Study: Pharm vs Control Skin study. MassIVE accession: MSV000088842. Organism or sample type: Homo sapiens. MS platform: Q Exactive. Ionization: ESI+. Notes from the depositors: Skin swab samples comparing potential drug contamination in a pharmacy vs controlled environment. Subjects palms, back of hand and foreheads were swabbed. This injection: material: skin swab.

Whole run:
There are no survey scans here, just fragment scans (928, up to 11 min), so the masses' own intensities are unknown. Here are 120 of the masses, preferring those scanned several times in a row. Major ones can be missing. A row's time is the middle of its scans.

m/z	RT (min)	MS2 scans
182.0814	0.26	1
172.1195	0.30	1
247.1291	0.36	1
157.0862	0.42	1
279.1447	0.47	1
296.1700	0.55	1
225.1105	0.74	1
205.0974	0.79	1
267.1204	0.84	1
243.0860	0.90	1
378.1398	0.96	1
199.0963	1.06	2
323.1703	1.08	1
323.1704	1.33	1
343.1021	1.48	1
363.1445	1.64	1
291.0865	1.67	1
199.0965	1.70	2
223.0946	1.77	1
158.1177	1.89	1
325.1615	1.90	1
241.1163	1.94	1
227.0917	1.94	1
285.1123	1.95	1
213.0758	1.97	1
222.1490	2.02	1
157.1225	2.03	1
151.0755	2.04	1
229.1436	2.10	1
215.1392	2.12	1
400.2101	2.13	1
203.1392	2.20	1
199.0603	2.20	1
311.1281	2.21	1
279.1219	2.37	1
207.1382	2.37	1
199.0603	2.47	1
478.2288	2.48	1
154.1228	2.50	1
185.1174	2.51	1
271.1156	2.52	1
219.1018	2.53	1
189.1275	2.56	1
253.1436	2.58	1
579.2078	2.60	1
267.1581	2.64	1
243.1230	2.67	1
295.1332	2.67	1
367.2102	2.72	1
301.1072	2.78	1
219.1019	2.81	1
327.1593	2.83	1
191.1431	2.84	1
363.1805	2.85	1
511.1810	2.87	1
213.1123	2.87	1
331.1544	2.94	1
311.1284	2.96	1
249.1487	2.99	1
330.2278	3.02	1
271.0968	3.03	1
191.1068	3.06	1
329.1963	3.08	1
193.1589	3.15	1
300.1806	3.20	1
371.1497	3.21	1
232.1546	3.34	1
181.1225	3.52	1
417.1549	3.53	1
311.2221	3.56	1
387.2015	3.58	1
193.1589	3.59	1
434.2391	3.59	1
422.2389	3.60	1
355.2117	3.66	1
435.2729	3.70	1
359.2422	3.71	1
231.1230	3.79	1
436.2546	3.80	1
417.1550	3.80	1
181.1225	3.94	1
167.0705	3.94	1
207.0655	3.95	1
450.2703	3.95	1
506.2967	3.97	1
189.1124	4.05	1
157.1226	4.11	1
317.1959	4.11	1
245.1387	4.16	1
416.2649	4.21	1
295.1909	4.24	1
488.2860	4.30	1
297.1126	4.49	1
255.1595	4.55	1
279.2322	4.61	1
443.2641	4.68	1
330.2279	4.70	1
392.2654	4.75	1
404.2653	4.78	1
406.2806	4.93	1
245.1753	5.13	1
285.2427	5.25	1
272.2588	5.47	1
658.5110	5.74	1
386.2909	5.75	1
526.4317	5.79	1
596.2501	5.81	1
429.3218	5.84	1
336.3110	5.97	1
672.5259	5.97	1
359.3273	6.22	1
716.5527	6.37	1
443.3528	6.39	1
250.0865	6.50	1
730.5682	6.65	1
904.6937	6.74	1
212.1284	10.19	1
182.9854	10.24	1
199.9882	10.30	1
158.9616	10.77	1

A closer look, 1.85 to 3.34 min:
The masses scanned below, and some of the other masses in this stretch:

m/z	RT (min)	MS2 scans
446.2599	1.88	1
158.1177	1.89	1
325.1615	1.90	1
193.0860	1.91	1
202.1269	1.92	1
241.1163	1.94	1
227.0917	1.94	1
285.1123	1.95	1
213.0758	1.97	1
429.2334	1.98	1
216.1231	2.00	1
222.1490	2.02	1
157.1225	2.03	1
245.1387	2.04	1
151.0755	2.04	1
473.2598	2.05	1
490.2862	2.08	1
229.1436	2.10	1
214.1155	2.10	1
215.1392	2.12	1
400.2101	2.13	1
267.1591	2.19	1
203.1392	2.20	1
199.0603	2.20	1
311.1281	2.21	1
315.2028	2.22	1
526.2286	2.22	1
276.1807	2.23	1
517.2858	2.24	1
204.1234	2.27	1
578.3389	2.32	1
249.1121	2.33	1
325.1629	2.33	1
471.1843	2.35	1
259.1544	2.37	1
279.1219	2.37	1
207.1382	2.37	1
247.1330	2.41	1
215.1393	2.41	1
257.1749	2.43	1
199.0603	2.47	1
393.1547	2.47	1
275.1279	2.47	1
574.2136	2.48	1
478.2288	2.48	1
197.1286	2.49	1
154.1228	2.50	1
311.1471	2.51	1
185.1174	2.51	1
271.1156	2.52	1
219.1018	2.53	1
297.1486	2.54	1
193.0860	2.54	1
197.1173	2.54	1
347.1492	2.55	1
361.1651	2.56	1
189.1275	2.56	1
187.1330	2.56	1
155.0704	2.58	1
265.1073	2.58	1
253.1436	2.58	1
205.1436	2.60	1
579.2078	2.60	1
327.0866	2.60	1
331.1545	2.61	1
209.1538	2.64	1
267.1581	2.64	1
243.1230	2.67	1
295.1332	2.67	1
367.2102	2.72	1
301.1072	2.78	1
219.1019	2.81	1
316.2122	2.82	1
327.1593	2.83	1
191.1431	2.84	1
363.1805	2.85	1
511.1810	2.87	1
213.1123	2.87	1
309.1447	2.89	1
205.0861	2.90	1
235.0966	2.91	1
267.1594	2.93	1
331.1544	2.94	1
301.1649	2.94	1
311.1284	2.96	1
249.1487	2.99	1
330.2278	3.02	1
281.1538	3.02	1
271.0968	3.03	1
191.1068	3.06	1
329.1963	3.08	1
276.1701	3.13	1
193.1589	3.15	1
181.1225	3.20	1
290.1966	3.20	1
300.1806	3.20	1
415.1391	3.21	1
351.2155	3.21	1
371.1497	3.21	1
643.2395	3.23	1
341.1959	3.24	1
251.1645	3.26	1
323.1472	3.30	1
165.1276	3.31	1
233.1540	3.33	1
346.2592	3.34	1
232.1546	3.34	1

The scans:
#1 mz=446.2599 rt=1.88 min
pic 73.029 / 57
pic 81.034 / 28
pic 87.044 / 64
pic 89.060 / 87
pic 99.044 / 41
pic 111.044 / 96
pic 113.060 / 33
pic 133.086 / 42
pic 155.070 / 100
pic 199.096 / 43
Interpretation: Likely formula C18H36O11 ([M+NH4]+, ion C18H40NO11+). Estimated probability 0.92. Class: Organooxygen compounds. This scan alone may not settle the call.
Peak assignments:
- 73.029 C3H5O2+
- 81.034 C5H5O+
- 87.044 C4H7O2+
- 89.060 C4H9O2+
- 99.044 C5H7O2+
- 111.044 C6H7O2+
- 113.060 C6H9O2+
- 133.086 C6H13O3+
- 155.070 C8H11O3+
- 199.096 C10H15O4+

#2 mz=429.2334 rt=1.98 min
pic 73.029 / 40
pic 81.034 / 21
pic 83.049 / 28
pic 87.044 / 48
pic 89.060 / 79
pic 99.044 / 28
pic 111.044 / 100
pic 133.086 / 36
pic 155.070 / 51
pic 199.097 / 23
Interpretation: Likely formula C18H36O11 ([M+H]+, ion C18H37O11+). Estimated probability 0.82. Class: Organooxygen compounds.
Peak assignments:
- 73.029 C3H5O2+
- 81.034 C5H5O+
- 83.049 C5H7O+
- 87.044 C4H7O2+
- 89.060 C4H9O2+
- 99.044 C5H7O2+
- 111.044 C6H7O2+
- 133.086 C6H13O3+
- 155.070 C8H11O3+
- 199.097 C10H15O4+

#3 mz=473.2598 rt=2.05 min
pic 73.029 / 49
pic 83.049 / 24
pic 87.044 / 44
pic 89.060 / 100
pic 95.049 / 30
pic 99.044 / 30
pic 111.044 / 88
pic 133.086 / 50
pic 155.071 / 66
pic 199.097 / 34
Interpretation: Tentative composition C20H41O12+. Estimated probability 0.81. Class: Organooxygen compounds.
Peak assignments:
- 73.029 C3H5O2+
- 83.049 C5H7O+
- 87.044 C4H7O2+
- 89.060 C4H9O2+
- 95.049 C6H7O+
- 99.044 C5H7O2+
- 111.044 C6H7O2+
- 133.086 C6H13O3+
- 155.071 C8H11O3+
- 199.097 C10H15O4+

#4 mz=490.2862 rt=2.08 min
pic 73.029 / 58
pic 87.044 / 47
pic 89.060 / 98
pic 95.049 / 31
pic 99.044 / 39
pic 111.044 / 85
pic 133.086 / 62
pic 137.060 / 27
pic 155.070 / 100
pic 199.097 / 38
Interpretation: Likely formula C20H40O12 ([M+NH4]+, ion C20H44NO12+). Estimated probability 0.95. Class: Organooxygen compounds.
Peak assignments:
- 73.029 C3H5O2+
- 87.044 C4H7O2+
- 89.060 C4H9O2+
- 95.049 C6H7O+
- 99.044 C5H7O2+
- 111.044 C6H7O2+
- 133.086 C6H13O3+
- 137.060 C8H9O2+
- 155.070 C8H11O3+
- 199.097 C10H15O4+

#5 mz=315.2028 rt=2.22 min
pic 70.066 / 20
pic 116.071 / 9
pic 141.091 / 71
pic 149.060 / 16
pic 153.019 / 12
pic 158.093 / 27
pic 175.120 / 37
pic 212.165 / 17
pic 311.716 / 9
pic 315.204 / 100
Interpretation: Likely formula C14H26N4O4 ([M+H]+, ion C14H27N4O4+). Estimated probability 0.95. Class: Carboxylic acids and derivatives.
Possible structures for C14H26N4O4 [M+H]+ (probability):
- CCCCC(=O)CCC(=O)NC(CCCNC(=N)N)C(=O)O (in silico) (13%)
- CCCCCC(=O)CC(=O)NC(CCCNC(=N)N)C(=O)O (in silico) (4%)
- CCCC(=O)CCCC(=O)NC(CCCNC(=N)N)C(=O)O (in silico) (3%)
- none of these (80%)
Peak assignments:
- 70.066 C4H8N+
- 116.071 C5H10NO2+ (C9H17N3O2 lost)
- 141.091 C8H13O2+ (C6H14N4O2 lost)
- 149.060 C9H9O2+
- 153.019 C7H5O4+
- 158.093 C6H12N3O2+ (C8H15NO2 lost)
- 175.120 C6H15N4O2+ (C8H12O2 lost)
- 212.165 C12H22NO2+ (C2H5N3O2 lost)
- 315.204 C14H27N4O4+ precursor

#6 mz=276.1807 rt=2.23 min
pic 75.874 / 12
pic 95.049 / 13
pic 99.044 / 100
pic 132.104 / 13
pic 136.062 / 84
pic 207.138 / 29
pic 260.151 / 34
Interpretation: The ion is C13H26NO5+. This scan alone may not settle the call.

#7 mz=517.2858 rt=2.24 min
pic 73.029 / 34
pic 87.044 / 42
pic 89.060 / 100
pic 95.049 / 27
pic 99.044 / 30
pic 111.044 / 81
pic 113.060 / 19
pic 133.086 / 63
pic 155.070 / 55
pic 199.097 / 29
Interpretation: Level 4: C22H44O13 | [M+H]+.
Peak assignments:
- 73.029 C3H5O2+
- 87.044 C4H7O2+
- 89.060 C4H9O2+
- 95.049 C6H7O+
- 99.044 C5H7O2+
- 111.044 C6H7O2+
- 113.060 C6H9O2+
- 133.086 C6H13O3+
- 155.070 C8H11O3+
- 199.097 C10H15O4+

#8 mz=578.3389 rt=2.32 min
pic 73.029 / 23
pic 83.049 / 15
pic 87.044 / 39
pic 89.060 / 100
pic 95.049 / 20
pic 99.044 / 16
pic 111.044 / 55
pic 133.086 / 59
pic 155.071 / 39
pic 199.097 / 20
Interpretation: Likely formula C24H48O14 ([M+NH4]+, ion C24H52NO14+). Estimated probability 0.93. Class: Organooxygen compounds.
Peak assignments:
- 73.029 C3H5O2+
- 83.049 C5H7O+
- 87.044 C4H7O2+
- 89.060 C4H9O2+
- 95.049 C6H7O+
- 99.044 C5H7O2+
- 111.044 C6H7O2+
- 133.086 C6H13O3+
- 155.071 C8H11O3+
- 199.097 C10H15O4+

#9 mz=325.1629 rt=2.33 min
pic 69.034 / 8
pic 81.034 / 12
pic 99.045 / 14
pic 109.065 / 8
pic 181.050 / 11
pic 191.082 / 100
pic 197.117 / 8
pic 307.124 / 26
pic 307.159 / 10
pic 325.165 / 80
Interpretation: By mass alone: 109.065 C7H9O+, 99.045 C5H7O2+, 81.034 C5H5O+, 69.034 C4H5O+.

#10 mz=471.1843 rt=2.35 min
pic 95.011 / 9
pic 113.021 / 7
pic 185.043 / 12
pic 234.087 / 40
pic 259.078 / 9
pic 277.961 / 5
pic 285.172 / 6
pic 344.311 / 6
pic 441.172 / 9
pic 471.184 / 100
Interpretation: Likely formula C20H32O11 ([M+Na]+, ion C20H32NaO11+). Estimated probability 0.92.
Possible structures for C20H32O11 [M+Na]+ (probability):
- COc1cc(OC(CO)COC2OC(CO)C(O)C(O)C2O)c(OC)cc1CCCO (27%)
- COc1cc(CCCO)cc(OC)c1OC(CO)COC1OC(CO)C(O)C(O)C1O (in silico) (14%)
- none of these (59%)
Peak assignments:
- 95.011 C3H4NaO2+
- 113.021 C3H6NaO3+
- 185.043 C6H10NaO5+
- 234.087 C11H15NaO4+•
- 259.078 C9H16NaO7+
- 441.172 C19H30NaO10+ (CH2O lost)
- 471.184 C20H32NaO11+ precursor

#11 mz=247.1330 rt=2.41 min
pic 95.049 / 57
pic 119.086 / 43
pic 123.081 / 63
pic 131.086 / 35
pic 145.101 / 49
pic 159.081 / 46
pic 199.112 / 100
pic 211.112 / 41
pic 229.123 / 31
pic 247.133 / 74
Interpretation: The ion is C15H19O3+. Estimated probability 1.00.
Peak assignments:
- 95.049 C6H7O+ (C9H12O2 lost)
- 119.086 C9H11+ (C6H8O3 lost)
- 131.086 C10H11+ (C5H8O3 lost)
- 145.101 C11H13+ (C4H6O3 lost)
- 159.081 C11H11O+ (C4H8O2 lost)
- 199.112 C14H15O+ (CH4O2 lost)
- 211.112 C15H15O+ (2 H2O lost)
- 229.123 C15H17O2+ (H2O lost)
- 247.133 C15H19O3+ precursor

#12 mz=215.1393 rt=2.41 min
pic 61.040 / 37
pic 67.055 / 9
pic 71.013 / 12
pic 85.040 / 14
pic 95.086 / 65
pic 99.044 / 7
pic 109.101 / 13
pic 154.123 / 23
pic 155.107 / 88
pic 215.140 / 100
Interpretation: [M+H]+ of C10H18N2O3; best candidate, uncertain: Dethiobiotin, CC1NC(=O)NC1CCCCCC(=O)O. Estimated probability 0.59.
Possible structures for C10H18N2O3 [M+H]+ (probability):
- Dethiobiotin, CC1NC(=O)NC1CCCCCC(=O)O (59%)
- none of these (41%)
Peak assignments:
- 67.055 C5H7+ (C5H12N2O3 lost)
- 71.013 C3H3O2+ (C7H16N2O lost)
- 85.040 C3H5N2O+ (C7H14O2 lost)
- 95.086 C7H11+ (C3H8N2O3 lost)
- 99.044 C5H7O2+ (C5H12N2O lost)
- 109.101 C8H13+ (C2H6N2O3 lost)
- 154.123 C9H16NO+ (CH3NO2 lost)
- 155.107 C9H15O2+ (CH4N2O lost)
- 215.140 C10H19N2O3+ precursor

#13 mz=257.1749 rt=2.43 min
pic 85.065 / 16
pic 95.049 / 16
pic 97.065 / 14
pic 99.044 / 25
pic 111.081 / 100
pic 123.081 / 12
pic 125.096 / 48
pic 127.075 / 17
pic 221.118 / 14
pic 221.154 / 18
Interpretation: The ion is C14H25O4+. Estimated probability 0.99.
Peak assignments:
- 85.065 C5H9O+ (C9H16O3 lost)
- 95.049 C6H7O+ (C8H18O3 lost)
- 97.065 C6H9O+ (C8H16O3 lost)
- 99.044 C5H7O2+ (C9H18O2 lost)
- 111.081 C7H11O+ (C7H14O3 lost)
- 125.096 C8H13O+ (C6H12O3 lost)
- 127.075 C7H11O2+ (C7H14O2 lost)
- 221.154 C14H21O2+ (2 H2O lost)

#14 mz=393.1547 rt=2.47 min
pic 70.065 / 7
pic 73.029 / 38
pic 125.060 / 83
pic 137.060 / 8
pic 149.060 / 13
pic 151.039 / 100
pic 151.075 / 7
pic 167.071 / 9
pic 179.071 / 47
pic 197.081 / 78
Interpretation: The ion is C20H25O8+. Estimated probability 1.00. Class: Organooxygen compounds.
Peak assignments:
- 73.029 C3H5O2+
- 125.060 C7H9O2+
- 137.060 C8H9O2+
- 149.060 C9H9O2+
- 151.039 C8H7O3+
- 151.075 C9H11O2+
- 167.071 C9H11O3+
- 179.071 C10H11O3+
- 197.081 C10H13O4+ (C10H12O4 lost)

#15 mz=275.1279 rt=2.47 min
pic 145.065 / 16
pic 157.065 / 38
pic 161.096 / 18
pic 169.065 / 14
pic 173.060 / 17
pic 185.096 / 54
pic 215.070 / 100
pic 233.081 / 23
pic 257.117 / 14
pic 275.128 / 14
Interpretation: The ion is C16H19O4+. Estimated probability 0.99.
Peak assignments:
- 145.065 C10H9O+ (C6H10O3 lost)
- 157.065 C11H9O+ (C5H10O3 lost)
- 161.096 C11H13O+ (C5H6O3 lost)
- 169.065 C12H9O+ (C4H10O3 lost)
- 173.060 C11H9O2+ (C5H10O2 lost)
- 185.096 C13H13O+ (C3H6O3 lost)
- 215.070 C13H11O3+ (C3H8O lost)
- 233.081 C13H13O4+ (C3H6 lost)
- 257.117 C16H17O3+ (H2O lost)
- 275.128 C16H19O4+ precursor

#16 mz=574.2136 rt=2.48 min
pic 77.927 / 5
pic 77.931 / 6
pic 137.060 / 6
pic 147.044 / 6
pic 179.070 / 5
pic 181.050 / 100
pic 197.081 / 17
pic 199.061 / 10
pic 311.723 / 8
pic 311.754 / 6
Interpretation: Likely formula C25H32O14 ([M+NH4]+, ion C25H36NO14+). Estimated probability 0.95. Class: Tannins.
Peak assignments:
- 137.060 C8H9O2+
- 147.044 C9H7O2+
- 179.070 C10H11O3+
- 181.050 C9H9O4+
- 197.081 C10H13O4+
- 199.061 C9H11O5+

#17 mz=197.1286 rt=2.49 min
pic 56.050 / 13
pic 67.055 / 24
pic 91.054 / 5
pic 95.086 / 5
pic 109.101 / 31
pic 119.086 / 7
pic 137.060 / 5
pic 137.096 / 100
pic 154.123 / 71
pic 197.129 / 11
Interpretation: Comes out with scan 12, and the two masses fit one molecule, C10H18N2O3, as [M+H]+ there and [M+H-H2O]+ here. The ion is then C10H17N2O2+.
Peak assignments:
- 56.050 C3H6N+ (C7H11NO2 lost)
- 67.055 C5H7+ (C5H10N2O2 lost)
- 91.054 C7H7+ (C3H10N2O2 lost)
- 95.086 C7H11+ (C3H6N2O2 lost)
- 109.101 C8H13+ (C2H4N2O2 lost)
- 119.086 C9H11+ (CH6N2O2 lost)
- 137.060 C8H9O2+ (C2H8N2 lost)
- 137.096 C9H13O+ (CH4N2O lost)
- 154.123 C9H16NO+ (HNCO lost)
- 197.129 C10H17N2O2+ precursor

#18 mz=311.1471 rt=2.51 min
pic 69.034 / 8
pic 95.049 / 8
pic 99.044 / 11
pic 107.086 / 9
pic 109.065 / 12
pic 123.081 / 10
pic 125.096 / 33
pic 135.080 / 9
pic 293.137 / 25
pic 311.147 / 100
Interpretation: Likely formula C14H24O6 ([M+Na]+, ion C14H24NaO6+). Estimated probability 0.91.
Peak assignments:
- 69.034 C4H5O+
- 95.049 C6H7O+
- 99.044 C5H7O2+
- 107.086 C8H11+
- 109.065 C7H9O+
- 125.096 C8H13O+ (C6H11NaO5 lost)
- 135.080 C9H11O+
- 293.137 C14H22NaO5+ (H2O lost)
- 311.147 C14H24NaO6+ precursor

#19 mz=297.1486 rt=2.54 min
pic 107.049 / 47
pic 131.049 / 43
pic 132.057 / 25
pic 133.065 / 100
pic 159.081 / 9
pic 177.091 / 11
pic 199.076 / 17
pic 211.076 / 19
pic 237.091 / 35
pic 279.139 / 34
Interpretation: The ion is C19H21O3+. Estimated probability 1.00.
Peak assignments:
- 107.049 C7H7O+ (C12H14O2 lost)
- 131.049 C9H7O+ (C10H14O2 lost)
- 132.057 C9H8O+•
- 133.065 C9H9O+ (C10H12O2 lost)
- 159.081 C11H11O+ (C8H10O2 lost)
- 177.091 C11H13O2+ (C8H8O lost)
- 199.076 C13H11O2+ (C6H10O lost)
- 211.076 C14H11O2+ (C5H10O lost)
- 237.091 C16H13O2+ (C3H8O lost)
- 279.139 C19H19O2+ (H2O lost)

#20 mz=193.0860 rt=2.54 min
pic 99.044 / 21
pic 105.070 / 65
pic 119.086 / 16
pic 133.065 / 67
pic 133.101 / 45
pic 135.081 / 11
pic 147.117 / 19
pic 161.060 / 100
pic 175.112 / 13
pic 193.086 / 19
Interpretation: The ion is C11H13O3+. Estimated probability 1.00.
Peak assignments:
- 99.044 C5H7O2+ (C6H6O lost)
- 105.070 C8H9+ (C3H4O3 lost)
- 119.086 C9H11+ (C2H2O3 lost)
- 133.065 C9H9O+ (C2H4O2 lost)
- 135.081 C9H11O+ (C2H2O2 lost)
- 161.060 C10H9O2+ (CH4O lost)
- 193.086 C11H13O3+ precursor

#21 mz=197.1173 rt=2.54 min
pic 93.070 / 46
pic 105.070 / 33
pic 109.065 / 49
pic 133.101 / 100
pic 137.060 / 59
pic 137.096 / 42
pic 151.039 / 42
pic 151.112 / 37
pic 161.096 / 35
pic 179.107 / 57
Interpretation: The ion is C11H17O3+. Estimated probability 1.00.
Peak assignments:
- 93.070 C7H9+ (C4H8O3 lost)
- 105.070 C8H9+ (C3H8O3 lost)
- 109.065 C7H9O+ (C4H8O2 lost)
- 133.101 C10H13+ (CH2O2 + H2O lost)
- 137.060 C8H9O2+ (C3H8O lost)
- 137.096 C9H13O+ (C2H4O2 lost)
- 151.112 C10H15O+ (CH2O2 lost)
- 161.096 C11H13O+ (2 H2O lost)
- 179.107 C11H15O2+ (H2O lost)

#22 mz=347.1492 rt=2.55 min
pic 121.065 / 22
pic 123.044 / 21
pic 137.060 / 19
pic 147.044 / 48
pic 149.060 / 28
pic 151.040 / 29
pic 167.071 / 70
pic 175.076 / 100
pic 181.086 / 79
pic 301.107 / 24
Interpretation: The ion is C19H23O6+. Estimated probability 1.00.
Peak assignments:
- 121.065 C8H9O+
- 123.044 C7H7O2+
- 137.060 C8H9O2+
- 147.044 C9H7O2+
- 149.060 C9H9O2+ (C10H14O4 lost)
- 151.040 C8H7O3+ (C11H16O3 lost)
- 167.071 C9H11O3+ (C10H12O3 lost)
- 175.076 C11H11O2+ (C8H12O4 lost)
- 181.086 C10H13O3+ (C9H10O3 lost)
- 301.107 C17H17O5+ (C2H6O lost)

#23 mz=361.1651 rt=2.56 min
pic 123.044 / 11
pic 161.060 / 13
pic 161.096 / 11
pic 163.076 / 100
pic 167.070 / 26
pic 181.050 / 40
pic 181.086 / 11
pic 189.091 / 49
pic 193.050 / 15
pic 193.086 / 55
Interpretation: The ion is C20H25O6+. Estimated probability 1.00.
Peak assignments:
- 123.044 C7H7O2+
- 161.060 C10H9O2+
- 161.096 C11H13O+
- 163.076 C10H11O2+ (C10H14O4 lost)
- 167.070 C9H11O3+ (C11H14O3 lost)
- 181.050 C9H9O4+ (C11H16O2 lost)
- 181.086 C10H13O3+ (C10H12O3 lost)
- 189.091 C12H13O2+ (C8H12O4 lost)
- 193.050 C10H9O4+ (C10H16O2 lost)
- 193.086 C11H13O3+ (C9H12O3 lost)

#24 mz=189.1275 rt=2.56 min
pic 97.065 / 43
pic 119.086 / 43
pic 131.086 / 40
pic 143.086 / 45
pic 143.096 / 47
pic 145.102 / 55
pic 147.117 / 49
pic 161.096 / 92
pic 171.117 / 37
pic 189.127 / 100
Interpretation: The ion is C13H17O+. Estimated probability 1.00.
Peak assignments:
- 97.065 C6H9O+ (C7H8 lost)
- 119.086 C9H11+ (C4H6O lost)
- 131.086 C10H11+ (C3H6O lost)
- 143.086 C11H11+ (C2H6O lost)
- 145.102 C11H13+ (C2H4O lost)
- 147.117 C11H15+ (C2H2O lost)
- 161.096 C11H13O+ (C2H4 lost)
- 171.117 C13H15+ (H2O lost)
- 189.127 C13H17O+ precursor

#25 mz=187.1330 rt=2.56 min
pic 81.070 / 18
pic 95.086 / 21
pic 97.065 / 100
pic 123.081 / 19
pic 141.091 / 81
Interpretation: The ion is C10H19O3+. Estimated probability 1.00.
Peak assignments:
- 81.070 C6H9+ (C4H10O3 lost)
- 95.086 C7H11+ (C3H8O3 lost)
- 97.065 C6H9O+ (C4H10O2 lost)
- 141.091 C8H13O2+ (C2H6O lost)

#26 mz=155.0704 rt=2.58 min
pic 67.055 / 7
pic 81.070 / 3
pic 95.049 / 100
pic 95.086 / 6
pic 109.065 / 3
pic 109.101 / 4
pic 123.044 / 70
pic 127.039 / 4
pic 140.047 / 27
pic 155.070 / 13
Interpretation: The ion is C8H11O3+. Estimated probability 1.00.
Peak assignments:
- 67.055 C5H7+ (C3H4O3 lost)
- 95.049 C6H7O+ (C2H4O2 lost)
- 123.044 C7H7O2+ (CH4O lost)
- 140.047 C7H8O3+•
- 155.070 C8H11O3+ precursor

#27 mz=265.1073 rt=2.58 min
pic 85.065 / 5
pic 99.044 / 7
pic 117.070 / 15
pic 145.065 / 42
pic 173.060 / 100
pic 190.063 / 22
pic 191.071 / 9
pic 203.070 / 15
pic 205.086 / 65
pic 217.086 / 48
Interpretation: The ion is C14H17O5+. Estimated probability 1.00.
Peak assignments:
- 85.065 C5H9O+ (C9H8O4 lost)
- 99.044 C5H7O2+ (C9H10O3 lost)
- 117.070 C9H9+ (C5H8O5 lost)
- 145.065 C10H9O+ (C4H8O4 lost)
- 173.060 C11H9O2+ (C3H8O3 lost)
- 190.063 C11H10O3+•
- 191.071 C11H11O3+ (C3H6O2 lost)
- 203.070 C12H11O3+ (C2H6O2 lost)
- 205.086 C12H13O3+ (C2H4O2 lost)
- 217.086 C13H13O3+ (CH4O2 lost)

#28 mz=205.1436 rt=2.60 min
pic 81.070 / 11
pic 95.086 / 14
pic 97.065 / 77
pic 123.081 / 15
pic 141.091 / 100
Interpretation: Likely formula C10H20O4 ([M+H]+, ion C10H21O4+). Estimated probability 0.99.
Peak assignments:
- 81.070 C6H9+
- 95.086 C7H11+
- 97.065 C6H9O+
- 141.091 C8H13O2+

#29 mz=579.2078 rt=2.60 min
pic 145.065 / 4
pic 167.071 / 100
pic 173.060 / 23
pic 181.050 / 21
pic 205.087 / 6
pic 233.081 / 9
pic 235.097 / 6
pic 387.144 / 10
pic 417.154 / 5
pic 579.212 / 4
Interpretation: The ion is C28H35O13+. Estimated probability 1.00. Class: Lignan glycosides.
Peak assignments:
- 167.071 C9H11O3+
- 173.060 C11H9O2+
- 181.050 C9H9O4+
- 205.087 C12H13O3+
- 233.081 C13H13O4+
- 235.097 C13H15O4+
- 387.144 C21H23O7+ (C7H12O6 lost)
- 417.154 C22H25O8+ (C6H10O5 lost)
- 579.212 C28H35O13+ precursor

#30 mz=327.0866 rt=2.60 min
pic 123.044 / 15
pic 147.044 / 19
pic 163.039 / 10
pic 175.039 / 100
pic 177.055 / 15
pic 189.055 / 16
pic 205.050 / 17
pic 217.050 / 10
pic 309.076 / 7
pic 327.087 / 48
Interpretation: The ion is C18H15O6+. Estimated probability 1.00. Class: Flavonoids.
Peak assignments:
- 123.044 C7H7O2+
- 147.044 C9H7O2+ (C9H8O4 lost)
- 163.039 C9H7O3+ (C9H8O3 lost)
- 175.039 C10H7O3+ (C8H8O3 lost)
- 177.055 C10H9O3+ (C8H6O3 lost)
- 189.055 C11H9O3+ (C7H6O3 lost)
- 205.050 C11H9O4+ (C7H6O2 lost)
- 217.050 C12H9O4+ (C6H6O2 lost)
- 309.076 C18H13O5+ (H2O lost)
- 327.087 C18H15O6+ precursor

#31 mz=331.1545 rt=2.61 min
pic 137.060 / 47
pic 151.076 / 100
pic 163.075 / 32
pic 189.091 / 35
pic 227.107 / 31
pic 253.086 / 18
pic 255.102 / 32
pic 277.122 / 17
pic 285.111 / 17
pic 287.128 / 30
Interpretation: The ion is C19H23O5+. Estimated probability 1.00.
Peak assignments:
- 137.060 C8H9O2+ (C11H14O3 lost)
- 151.076 C9H11O2+ (C10H12O3 lost)
- 163.075 C10H11O2+ (C9H12O3 lost)
- 189.091 C12H13O2+ (C7H10O3 lost)
- 227.107 C15H15O2+ (C4H8O3 lost)
- 253.086 C16H13O3+
- 255.102 C16H15O3+ (C3H8O2 lost)
- 277.122 C19H17O2+ (3 H2O lost)
- 287.128 C17H19O4+ (C2H4O lost)

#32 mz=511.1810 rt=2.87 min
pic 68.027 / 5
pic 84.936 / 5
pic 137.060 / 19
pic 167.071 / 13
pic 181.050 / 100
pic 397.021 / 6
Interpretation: Tentative formulas, best first: C24H31O12+ 0.62. Top candidate: [M+H]+ of C24H30O12. Assuming C24H31O12+: fragment formulas: 181.050 C9H9O4+, 167.071 C9H11O3+, 137.060 C8H9O2+.

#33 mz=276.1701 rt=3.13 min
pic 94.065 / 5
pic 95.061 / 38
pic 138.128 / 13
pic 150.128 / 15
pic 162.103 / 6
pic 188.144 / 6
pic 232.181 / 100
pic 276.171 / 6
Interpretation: The ion is C15H22N3O2+. Estimated probability 0.95.
Possible structures for C15H21N3O2 [M+H]+ (probability):
- CCCCCc1cccn1C(Cc1cnc[nH]1)C(=O)O (in silico) (12%)
- none of these (88%)
Peak assignments:
- 94.065 C6H8N+ (C9H14N2O2 lost)
- 95.061 C5H7N2+ (C10H15NO2 lost)
- 138.128 C9H16N+ (C6H6N2O2 lost)
- 150.128 C10H16N+ (C5H6N2O2 lost)
- 162.103 C9H12N3+ (C6H10O2 lost)
- 188.144 C13H18N+ (C2H4N2O2 lost)
- 232.181 C14H22N3+ (CO2 lost)
- 276.171 C15H22N3O2+ precursor

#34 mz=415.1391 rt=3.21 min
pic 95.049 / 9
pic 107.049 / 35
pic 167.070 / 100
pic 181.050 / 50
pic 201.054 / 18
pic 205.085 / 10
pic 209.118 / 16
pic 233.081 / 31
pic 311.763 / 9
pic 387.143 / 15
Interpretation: The ion is C22H23O8+. Estimated probability 0.99.
Possible structures (probability):
- COc1cc(C=C(C=O)C(C=O)=Cc2cc(OC)c(O)c(OC)c2)cc(OC)c1O as [M+H]+ (19%)
- C=C(C(=O)c1cc(OC)c(O)c(OC)c1)C(CO)C(=O)c1cc(OC)c(O)c(OC)c1 as [M+H-H2O]+ (7%)
- COc1cc(C2OC(=O)C3C(c4cc(OC)c(O)c(OC)c4)OCC23)cc(OC)c1O as [M+H-H2O]+ (in silico) (4%)
- none of these (70%)
Peak assignments:
- 95.049 C6H7O+
- 107.049 C7H7O+
- 167.070 C9H11O3+
- 181.050 C9H9O4+
- 201.054 C12H9O3+
- 209.118 C12H17O3+
- 233.081 C13H13O4+ (C9H10O4 lost)

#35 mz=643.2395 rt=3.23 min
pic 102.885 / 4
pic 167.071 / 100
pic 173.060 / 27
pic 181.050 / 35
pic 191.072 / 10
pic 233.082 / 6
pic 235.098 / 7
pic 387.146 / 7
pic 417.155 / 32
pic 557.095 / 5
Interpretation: Likely formula C33H38O13 ([M+H]+, ion C33H39O13+). Estimated probability 0.92. Class: Furanoid lignans.
Peak assignments:
- 167.071 C9H11O3+
- 173.060 C11H9O2+
- 181.050 C9H9O4+
- 191.072 C11H11O3+
- 233.082 C13H13O4+
- 417.155 C22H25O8+

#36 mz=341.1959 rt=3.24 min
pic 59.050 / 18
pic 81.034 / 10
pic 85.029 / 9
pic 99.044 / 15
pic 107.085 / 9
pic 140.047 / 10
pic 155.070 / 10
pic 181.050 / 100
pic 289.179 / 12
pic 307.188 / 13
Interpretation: Likely formula C18H28O6 ([M+H]+, ion C18H29O6+). Estimated probability 0.90. Class: Benzene and substituted derivatives.
Possible structures for C18H28O6 [M+H]+ (probability):
- COc1cc(C(=O)OCCCCCCCCCO)cc(OC)c1O (in silico) (18%)
- none of these (82%)
Peak assignments:
- 59.050 C3H7O+
- 81.034 C5H5O+
- 85.029 C4H5O2+
- 99.044 C5H7O2+
- 107.085 C8H11+
- 155.070 C8H11O3+ (C10H18O3 lost)
- 181.050 C9H9O4+ (C9H20O2 lost)

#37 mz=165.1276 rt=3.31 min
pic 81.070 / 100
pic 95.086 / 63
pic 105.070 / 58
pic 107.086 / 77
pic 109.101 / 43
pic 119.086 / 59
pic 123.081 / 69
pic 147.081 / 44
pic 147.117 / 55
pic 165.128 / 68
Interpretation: The ion is C11H17O+. Estimated probability 1.00.
Peak assignments:
- 81.070 C6H9+ (C5H8O lost)
- 95.086 C7H11+ (C4H6O lost)
- 105.070 C8H9+ (C3H8O lost)
- 107.086 C8H11+ (C3H6O lost)
- 109.101 C8H13+ (C3H4O lost)
- 119.086 C9H11+ (C2H6O lost)
- 147.117 C11H15+ (H2O lost)
- 165.128 C11H17O+ precursor

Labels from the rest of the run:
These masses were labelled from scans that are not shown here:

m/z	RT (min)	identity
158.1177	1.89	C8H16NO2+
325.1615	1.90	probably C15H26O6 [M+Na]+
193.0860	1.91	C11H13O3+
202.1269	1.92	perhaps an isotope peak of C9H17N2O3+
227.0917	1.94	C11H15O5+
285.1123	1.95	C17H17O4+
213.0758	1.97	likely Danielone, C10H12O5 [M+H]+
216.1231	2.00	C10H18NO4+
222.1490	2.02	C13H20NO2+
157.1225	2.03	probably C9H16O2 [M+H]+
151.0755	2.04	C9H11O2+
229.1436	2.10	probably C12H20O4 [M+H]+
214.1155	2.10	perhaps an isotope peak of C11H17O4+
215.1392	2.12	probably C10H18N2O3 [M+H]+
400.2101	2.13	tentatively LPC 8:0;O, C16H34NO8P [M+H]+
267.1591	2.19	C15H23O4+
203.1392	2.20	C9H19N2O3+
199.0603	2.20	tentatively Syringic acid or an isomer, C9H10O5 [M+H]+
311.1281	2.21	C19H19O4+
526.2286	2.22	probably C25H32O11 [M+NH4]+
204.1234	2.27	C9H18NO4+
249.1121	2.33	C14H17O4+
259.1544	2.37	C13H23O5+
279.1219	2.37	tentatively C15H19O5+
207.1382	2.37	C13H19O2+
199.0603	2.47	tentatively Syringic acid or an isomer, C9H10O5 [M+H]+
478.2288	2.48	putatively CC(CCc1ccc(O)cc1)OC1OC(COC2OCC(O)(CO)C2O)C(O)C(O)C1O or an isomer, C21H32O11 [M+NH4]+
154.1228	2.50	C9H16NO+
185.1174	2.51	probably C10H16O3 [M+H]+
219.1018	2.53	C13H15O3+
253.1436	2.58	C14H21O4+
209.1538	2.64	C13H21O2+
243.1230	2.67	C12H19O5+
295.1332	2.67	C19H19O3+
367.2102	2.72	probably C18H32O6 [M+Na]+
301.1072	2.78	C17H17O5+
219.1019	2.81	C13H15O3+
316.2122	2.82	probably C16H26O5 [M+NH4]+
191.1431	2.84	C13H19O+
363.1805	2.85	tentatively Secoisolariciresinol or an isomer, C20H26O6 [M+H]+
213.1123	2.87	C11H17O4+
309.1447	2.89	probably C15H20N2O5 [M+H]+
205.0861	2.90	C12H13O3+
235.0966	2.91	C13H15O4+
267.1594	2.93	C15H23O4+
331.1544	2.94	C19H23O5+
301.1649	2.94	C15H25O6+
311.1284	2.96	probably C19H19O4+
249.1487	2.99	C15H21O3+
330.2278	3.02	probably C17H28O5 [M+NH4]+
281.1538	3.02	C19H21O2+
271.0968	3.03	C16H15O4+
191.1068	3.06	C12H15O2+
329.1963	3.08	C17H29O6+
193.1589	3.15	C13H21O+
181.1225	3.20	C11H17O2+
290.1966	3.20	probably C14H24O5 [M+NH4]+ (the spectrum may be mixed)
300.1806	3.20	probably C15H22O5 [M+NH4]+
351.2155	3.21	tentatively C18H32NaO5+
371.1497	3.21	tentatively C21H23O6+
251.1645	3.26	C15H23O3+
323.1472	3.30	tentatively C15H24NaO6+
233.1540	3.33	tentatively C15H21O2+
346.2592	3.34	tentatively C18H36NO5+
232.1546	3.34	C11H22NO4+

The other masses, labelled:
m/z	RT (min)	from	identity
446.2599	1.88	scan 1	probably C18H36O11 [M+NH4]+
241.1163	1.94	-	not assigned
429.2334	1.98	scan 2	probably C18H36O11 [M+H]+
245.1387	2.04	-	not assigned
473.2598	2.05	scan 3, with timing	probably [M+H]+ of the molecule that gives 490.2862 (C20H40O12)
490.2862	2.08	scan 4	probably C20H40O12 [M+NH4]+
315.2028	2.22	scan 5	probably C14H26N4O4 [M+H]+
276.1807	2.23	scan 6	probably C13H26NO5+
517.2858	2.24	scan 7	probably C22H44O13 [M+H]+
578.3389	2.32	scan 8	probably C24H48O14 [M+NH4]+
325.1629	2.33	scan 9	not assigned
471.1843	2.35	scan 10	probably C20H32O11 [M+Na]+
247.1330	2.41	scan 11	C15H19O3+
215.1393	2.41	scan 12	tentatively Dethiobiotin, C10H18N2O3 [M+H]+
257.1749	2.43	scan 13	C14H25O4+
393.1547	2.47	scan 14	C20H25O8+
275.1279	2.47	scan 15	C16H19O4+
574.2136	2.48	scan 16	probably C25H32O14 [M+NH4]+
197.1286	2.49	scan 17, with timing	probably [M+H-H2O]+ of the molecule that gives 215.1393 (tentatively Dethiobiotin)
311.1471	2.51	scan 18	probably C14H24O6 [M+Na]+
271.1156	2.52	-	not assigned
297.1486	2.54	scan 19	C19H21O3+
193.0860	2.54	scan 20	C11H13O3+
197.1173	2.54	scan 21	C11H17O3+
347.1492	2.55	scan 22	C19H23O6+
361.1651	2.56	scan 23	C20H25O6+
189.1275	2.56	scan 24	C13H17O+
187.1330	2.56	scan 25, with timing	probably [M+H-H2O]+ of the molecule that gives 205.1436 (C10H20O4)
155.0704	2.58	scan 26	C8H11O3+
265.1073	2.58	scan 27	C14H17O5+
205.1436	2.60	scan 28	probably C10H20O4 [M+H]+
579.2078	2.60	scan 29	C28H35O13+
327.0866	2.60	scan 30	C18H15O6+
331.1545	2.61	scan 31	C19H23O5+
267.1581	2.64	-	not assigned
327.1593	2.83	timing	probably [M+H-2H2O]+ of the molecule that gives 363.1805 (tentatively Secoisolariciresinol or an isomer)
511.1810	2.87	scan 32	not assigned
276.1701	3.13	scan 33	C15H22N3O2+
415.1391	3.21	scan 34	C22H23O8+
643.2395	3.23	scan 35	probably C33H38O13 [M+H]+
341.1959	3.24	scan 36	probably C18H28O6 [M+H]+
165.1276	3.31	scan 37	C11H17O+

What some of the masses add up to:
- At 2.08 min, 2 masses probably come from one molecule, C20H40O12: 490.2862 [M+NH4]+ and 473.2598 [M+H]+.
- At 2.41 min, 2 masses probably come from one molecule, tentatively Dethiobiotin (C10H18N2O3): 215.1393 [M+H]+ and 197.1286 [M+H-H2O]+.
- At 2.60 min, 2 masses probably come from one molecule, C10H20O4: 205.1436 [M+H]+ and 187.1330 [M+H-H2O]+.
- At 2.85 min, 2 masses probably come from one molecule, tentatively Secoisolariciresinol or an isomer (C20H26O6): 363.1805 [M+H]+ and 327.1593 [M+H-2H2O]+.